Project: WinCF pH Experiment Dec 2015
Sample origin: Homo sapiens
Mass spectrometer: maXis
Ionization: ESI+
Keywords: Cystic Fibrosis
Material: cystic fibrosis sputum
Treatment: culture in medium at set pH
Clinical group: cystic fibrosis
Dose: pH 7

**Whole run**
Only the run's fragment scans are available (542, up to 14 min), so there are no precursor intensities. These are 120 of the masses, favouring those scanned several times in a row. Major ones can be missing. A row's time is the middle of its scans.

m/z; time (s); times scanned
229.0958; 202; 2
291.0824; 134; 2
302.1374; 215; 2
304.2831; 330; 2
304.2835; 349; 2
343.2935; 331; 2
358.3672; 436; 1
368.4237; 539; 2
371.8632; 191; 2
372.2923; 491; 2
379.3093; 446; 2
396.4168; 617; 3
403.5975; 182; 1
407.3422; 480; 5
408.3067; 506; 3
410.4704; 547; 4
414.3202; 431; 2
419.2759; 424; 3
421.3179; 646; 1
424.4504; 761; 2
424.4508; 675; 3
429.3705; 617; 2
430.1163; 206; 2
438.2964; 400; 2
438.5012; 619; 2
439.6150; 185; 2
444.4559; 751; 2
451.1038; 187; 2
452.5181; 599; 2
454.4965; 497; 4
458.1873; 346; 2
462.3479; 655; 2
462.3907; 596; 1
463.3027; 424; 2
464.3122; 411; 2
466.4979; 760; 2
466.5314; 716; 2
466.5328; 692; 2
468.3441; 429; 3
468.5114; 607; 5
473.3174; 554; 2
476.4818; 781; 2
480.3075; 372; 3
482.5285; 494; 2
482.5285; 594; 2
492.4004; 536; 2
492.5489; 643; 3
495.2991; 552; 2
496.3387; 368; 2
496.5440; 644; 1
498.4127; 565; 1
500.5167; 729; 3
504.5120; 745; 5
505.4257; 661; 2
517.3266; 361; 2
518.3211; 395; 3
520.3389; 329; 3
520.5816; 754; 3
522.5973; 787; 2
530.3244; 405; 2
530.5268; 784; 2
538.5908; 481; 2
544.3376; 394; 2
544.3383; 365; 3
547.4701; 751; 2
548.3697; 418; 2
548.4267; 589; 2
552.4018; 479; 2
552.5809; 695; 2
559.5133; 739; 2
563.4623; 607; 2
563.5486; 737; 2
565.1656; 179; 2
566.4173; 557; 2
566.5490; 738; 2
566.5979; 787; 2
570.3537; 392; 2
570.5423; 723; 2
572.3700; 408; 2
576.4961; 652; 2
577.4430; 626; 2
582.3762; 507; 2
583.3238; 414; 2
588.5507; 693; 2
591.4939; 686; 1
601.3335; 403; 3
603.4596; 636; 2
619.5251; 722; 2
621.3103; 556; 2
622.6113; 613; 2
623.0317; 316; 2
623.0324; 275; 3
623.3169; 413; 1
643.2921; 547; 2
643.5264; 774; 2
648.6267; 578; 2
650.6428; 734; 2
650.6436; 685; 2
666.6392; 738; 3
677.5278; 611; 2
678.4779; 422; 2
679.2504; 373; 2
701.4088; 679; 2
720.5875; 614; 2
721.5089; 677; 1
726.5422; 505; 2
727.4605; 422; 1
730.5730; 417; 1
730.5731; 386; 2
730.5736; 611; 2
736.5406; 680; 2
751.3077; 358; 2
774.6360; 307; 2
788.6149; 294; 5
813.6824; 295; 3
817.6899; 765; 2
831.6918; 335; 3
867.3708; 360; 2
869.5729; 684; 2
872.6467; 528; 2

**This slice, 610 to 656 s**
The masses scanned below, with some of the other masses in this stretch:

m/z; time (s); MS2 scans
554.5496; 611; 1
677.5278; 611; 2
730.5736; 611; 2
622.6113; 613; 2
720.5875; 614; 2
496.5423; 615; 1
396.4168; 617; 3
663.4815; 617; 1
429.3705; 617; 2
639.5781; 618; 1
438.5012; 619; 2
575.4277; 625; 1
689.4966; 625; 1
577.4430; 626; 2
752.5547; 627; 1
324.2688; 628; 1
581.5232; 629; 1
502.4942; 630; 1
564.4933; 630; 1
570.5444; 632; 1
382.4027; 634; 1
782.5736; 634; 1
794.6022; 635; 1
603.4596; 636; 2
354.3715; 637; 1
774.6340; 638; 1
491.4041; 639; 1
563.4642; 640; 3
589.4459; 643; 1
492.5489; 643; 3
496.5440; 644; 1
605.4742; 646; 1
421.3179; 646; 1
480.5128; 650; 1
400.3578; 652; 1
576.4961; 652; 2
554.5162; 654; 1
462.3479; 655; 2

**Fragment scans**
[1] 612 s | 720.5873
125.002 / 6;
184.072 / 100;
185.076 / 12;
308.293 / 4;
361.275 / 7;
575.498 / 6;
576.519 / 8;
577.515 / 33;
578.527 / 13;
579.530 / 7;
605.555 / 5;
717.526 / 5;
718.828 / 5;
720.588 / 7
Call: Level 3: PC O-32:0 | C40H82NO7P | [M+H]+.
Annotated peaks:
308.293 C20H38NO+
575.498 C37H67O4+
577.515 C37H69O4+
578.527 C33H73NO4P+
579.530 C37H71O4+
720.588 C40H83NO7P+ (precursor)

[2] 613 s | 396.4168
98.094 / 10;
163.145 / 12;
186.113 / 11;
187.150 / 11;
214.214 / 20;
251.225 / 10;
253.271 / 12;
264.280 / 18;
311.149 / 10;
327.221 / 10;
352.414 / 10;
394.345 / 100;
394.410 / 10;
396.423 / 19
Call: Ion formula probably C26H54NO+. A better scan would help confirm this. Some main peaks are unassigned, so the spectrum may be mixed.

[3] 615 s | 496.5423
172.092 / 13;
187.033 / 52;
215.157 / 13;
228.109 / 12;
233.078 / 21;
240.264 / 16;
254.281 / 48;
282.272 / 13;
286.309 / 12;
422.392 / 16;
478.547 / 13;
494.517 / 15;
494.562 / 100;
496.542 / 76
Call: Ion formula probably C33H70NO+. Some main peaks are unassigned, so the spectrum may be mixed.

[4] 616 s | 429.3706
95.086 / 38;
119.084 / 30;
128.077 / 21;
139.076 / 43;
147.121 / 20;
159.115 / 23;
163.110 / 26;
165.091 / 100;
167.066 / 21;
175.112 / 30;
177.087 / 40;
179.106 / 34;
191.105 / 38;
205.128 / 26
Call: Ion formula probably C29H49O2+.

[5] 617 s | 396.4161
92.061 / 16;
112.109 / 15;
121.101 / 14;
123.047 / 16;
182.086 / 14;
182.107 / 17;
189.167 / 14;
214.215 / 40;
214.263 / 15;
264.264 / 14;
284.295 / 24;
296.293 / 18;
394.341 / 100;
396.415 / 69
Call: Ion formula probably C26H54NO+. A better scan would help confirm this. Some main peaks are unassigned, so the spectrum may be mixed.

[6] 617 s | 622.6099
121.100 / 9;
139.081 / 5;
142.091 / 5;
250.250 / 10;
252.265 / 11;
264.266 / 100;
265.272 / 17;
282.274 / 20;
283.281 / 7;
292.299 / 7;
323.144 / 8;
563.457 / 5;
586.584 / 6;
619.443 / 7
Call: Likely formula C40H79NO3 ([M+H]+, ion C40H80NO3+). Class: Sphingolipids.
Annotated peaks:
121.100 C9H13+
264.266 C18H34N+
292.299 C20H38N+

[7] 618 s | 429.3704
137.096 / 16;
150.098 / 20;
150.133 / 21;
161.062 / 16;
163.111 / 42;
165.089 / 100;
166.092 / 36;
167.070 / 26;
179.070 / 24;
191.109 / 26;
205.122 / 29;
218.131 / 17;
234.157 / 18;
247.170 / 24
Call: Ion formula probably C29H49O2+. Some main peaks are unassigned, so the spectrum may be mixed.

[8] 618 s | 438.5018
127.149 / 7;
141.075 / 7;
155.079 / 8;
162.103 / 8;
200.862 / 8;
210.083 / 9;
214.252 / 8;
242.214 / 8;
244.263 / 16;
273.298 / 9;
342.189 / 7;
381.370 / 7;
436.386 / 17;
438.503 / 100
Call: Ion formula probably C30H64N+. A better scan would help confirm this.

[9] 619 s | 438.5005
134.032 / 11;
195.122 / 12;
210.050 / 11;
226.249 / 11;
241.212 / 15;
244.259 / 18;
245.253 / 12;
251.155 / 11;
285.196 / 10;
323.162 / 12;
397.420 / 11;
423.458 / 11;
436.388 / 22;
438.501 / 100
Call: Ion formula probably C30H64N+. A better scan would help confirm this. Some main peaks are unassigned, so the spectrum may be mixed.

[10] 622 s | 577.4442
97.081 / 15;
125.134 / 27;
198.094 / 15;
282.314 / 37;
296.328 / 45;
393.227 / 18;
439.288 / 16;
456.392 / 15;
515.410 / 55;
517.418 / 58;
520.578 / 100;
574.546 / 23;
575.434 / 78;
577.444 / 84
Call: Ion formula probably C35H61O6+. A better scan would help confirm this. Some main peaks are unassigned, so the spectrum may be mixed.

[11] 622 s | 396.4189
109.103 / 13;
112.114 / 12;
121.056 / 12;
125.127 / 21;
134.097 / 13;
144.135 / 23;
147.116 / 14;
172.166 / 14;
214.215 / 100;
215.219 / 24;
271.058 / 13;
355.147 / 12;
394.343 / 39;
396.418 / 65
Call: Ion formula probably C26H54NO+. A better scan would help confirm this. Some main peaks are unassigned, so the spectrum may be mixed.

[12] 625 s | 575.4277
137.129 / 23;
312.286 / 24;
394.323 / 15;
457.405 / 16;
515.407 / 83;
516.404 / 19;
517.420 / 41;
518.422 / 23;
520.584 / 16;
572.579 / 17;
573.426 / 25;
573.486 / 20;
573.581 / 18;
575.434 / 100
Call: Neutral losses: C2H4O2 to 515.407. Formula: undetermined. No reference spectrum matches.

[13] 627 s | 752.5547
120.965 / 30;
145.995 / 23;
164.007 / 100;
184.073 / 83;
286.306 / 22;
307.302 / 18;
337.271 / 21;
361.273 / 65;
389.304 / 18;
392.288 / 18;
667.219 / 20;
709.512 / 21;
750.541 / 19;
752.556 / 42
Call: Ion formula probably C43H79NO7P+.

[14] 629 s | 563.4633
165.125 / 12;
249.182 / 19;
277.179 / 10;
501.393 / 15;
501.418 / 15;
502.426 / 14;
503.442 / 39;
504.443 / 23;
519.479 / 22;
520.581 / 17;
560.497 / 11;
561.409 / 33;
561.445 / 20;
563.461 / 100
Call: Ion formula probably C35H63O5+.

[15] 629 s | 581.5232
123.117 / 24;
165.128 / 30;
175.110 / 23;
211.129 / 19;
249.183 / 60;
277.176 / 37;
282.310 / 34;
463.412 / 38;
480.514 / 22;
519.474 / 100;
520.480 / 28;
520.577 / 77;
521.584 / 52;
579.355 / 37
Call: Small ions: 165.128 C11H17O+, 123.117 C9H15+. Formula: undetermined. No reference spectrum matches.

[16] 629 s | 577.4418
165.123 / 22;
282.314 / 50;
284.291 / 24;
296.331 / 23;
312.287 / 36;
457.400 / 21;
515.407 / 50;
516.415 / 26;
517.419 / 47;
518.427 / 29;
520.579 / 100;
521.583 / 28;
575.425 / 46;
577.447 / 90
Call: Ion formula probably C35H61O6+. A better scan would help confirm this. Some main peaks are unassigned, so the spectrum may be mixed.

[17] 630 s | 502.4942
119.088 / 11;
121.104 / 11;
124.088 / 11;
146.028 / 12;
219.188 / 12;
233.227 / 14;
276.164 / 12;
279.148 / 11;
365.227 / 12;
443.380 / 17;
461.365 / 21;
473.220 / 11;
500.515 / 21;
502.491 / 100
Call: Ion formula probably C32H65NNaO+. Another ion of the same compound would help confirm this.

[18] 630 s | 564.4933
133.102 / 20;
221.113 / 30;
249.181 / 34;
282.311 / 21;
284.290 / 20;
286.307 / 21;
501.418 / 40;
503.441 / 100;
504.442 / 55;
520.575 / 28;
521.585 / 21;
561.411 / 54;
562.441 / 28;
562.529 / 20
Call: Small ions: 133.102 C10H13+. Formula: undetermined. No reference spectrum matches.

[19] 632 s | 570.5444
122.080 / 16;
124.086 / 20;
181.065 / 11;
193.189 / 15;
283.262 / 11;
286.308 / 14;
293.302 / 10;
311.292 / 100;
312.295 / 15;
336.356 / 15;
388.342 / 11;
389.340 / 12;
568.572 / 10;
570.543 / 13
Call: Formula candidates: C35H72NO4+ 0.54. Top candidate: [M+NH4]+ of C35H68O4. Assuming C35H72NO4+: fragment formulas: 388.342 C22H46NO4+, 311.292 C20H39O2+, 286.308 C18H40NO+, 283.262 C18H35O2+. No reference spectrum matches.

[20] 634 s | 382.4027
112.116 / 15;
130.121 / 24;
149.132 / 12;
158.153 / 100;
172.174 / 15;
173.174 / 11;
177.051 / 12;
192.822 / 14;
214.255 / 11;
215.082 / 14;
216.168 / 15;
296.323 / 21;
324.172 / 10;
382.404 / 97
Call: Ion formula probably C25H52NO+.

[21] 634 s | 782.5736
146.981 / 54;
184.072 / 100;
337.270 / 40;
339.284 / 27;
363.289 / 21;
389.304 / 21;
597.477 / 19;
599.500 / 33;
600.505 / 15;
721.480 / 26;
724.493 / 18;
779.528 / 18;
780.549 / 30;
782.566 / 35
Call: Formula: undetermined. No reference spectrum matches.

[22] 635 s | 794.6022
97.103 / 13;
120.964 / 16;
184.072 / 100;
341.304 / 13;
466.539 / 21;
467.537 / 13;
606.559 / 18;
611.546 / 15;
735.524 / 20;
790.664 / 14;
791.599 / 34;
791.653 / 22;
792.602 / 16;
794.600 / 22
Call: Likely the lipid PC O-38:5 (C46H84NO7P, [M+H]+).

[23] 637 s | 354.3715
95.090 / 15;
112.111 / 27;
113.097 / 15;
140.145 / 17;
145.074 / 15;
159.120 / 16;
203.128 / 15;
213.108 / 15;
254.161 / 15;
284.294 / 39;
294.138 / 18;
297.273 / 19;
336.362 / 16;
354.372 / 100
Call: Ion formula probably C23H48NO+. Some main peaks are unassigned, so the spectrum may be mixed.

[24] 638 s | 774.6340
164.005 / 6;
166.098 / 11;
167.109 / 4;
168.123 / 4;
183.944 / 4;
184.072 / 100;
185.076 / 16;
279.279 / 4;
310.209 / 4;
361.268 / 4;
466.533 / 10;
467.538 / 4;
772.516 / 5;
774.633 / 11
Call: Lipid: PC O-36:1 (C44H88NO7P, [M+H]+).
Annotated peaks:
466.533 C32H68N+
774.633 C44H89NO7P+ (precursor)

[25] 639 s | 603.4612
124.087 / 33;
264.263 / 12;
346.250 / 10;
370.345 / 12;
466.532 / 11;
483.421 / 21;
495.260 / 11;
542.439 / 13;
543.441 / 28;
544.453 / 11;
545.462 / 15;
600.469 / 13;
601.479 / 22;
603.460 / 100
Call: Neutral losses: C2H4O2 to 543.441. Formula: undetermined. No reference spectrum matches.

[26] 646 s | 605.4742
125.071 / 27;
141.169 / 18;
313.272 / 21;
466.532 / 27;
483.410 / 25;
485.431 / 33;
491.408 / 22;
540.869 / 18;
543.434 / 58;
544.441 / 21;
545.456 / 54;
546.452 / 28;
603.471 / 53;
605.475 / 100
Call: Neutral losses: C2H4O2 to 545.456. Small ions: 125.071 C6H9N2O+. Formula: undetermined. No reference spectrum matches.

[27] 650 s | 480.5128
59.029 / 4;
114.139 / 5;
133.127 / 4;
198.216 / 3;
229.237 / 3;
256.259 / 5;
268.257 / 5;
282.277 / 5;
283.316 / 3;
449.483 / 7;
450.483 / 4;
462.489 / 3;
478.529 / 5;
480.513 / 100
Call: Ion formula probably C32H66NO+. A better scan would help confirm this.

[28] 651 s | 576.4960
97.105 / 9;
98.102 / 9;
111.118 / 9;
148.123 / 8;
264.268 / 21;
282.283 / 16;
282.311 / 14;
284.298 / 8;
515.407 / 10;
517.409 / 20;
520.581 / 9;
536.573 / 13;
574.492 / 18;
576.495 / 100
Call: Ion formula probably C36H66NO4+.

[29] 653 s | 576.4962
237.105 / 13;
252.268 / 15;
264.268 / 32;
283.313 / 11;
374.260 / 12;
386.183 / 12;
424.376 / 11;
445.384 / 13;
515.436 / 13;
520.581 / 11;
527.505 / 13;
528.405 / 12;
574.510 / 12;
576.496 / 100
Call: Ion formula probably C36H66NO4+.

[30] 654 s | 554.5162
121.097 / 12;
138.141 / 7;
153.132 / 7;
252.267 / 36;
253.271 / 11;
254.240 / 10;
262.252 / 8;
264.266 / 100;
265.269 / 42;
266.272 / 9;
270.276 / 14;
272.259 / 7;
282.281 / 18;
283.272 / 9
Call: Formula: undetermined. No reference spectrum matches.

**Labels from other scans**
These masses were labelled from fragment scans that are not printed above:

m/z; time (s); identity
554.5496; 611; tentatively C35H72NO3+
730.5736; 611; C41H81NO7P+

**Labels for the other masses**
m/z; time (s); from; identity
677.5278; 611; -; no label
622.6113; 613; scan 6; probably C40H79NO3 [M+H]+
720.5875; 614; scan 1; PC O-32:0, C40H82NO7P [M+H]+
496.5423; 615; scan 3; tentatively C33H70NO+ (the spectrum may be mixed)
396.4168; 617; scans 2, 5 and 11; tentatively C26H54NO+ (the spectrum may be mixed)
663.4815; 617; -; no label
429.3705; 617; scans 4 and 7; tentatively C29H49O2+
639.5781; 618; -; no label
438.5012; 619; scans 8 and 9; tentatively C30H64N+
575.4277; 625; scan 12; no label
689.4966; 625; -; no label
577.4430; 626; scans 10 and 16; tentatively C35H61O6+ (the spectrum may be mixed)
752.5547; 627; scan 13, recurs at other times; tentatively C43H79NO7P+ (perhaps background, or a peak's tail)
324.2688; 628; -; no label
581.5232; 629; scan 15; no label
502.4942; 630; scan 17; tentatively C32H65NNaO+
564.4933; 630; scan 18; no label
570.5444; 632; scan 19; no label
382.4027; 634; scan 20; tentatively C25H52NO+
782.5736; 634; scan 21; no label
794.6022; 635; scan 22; likely PC O-38:5, C46H84NO7P [M+H]+
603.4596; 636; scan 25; no label
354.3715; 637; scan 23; tentatively C23H48NO+ (the spectrum may be mixed)
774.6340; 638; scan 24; PC O-36:1, C44H88NO7P [M+H]+
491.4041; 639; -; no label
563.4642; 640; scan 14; tentatively C35H63O5+
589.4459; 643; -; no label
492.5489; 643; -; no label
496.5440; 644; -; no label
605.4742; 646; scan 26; no label
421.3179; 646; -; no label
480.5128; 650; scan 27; tentatively C32H66NO+
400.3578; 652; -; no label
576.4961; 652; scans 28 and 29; tentatively C36H66NO4+
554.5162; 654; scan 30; no label
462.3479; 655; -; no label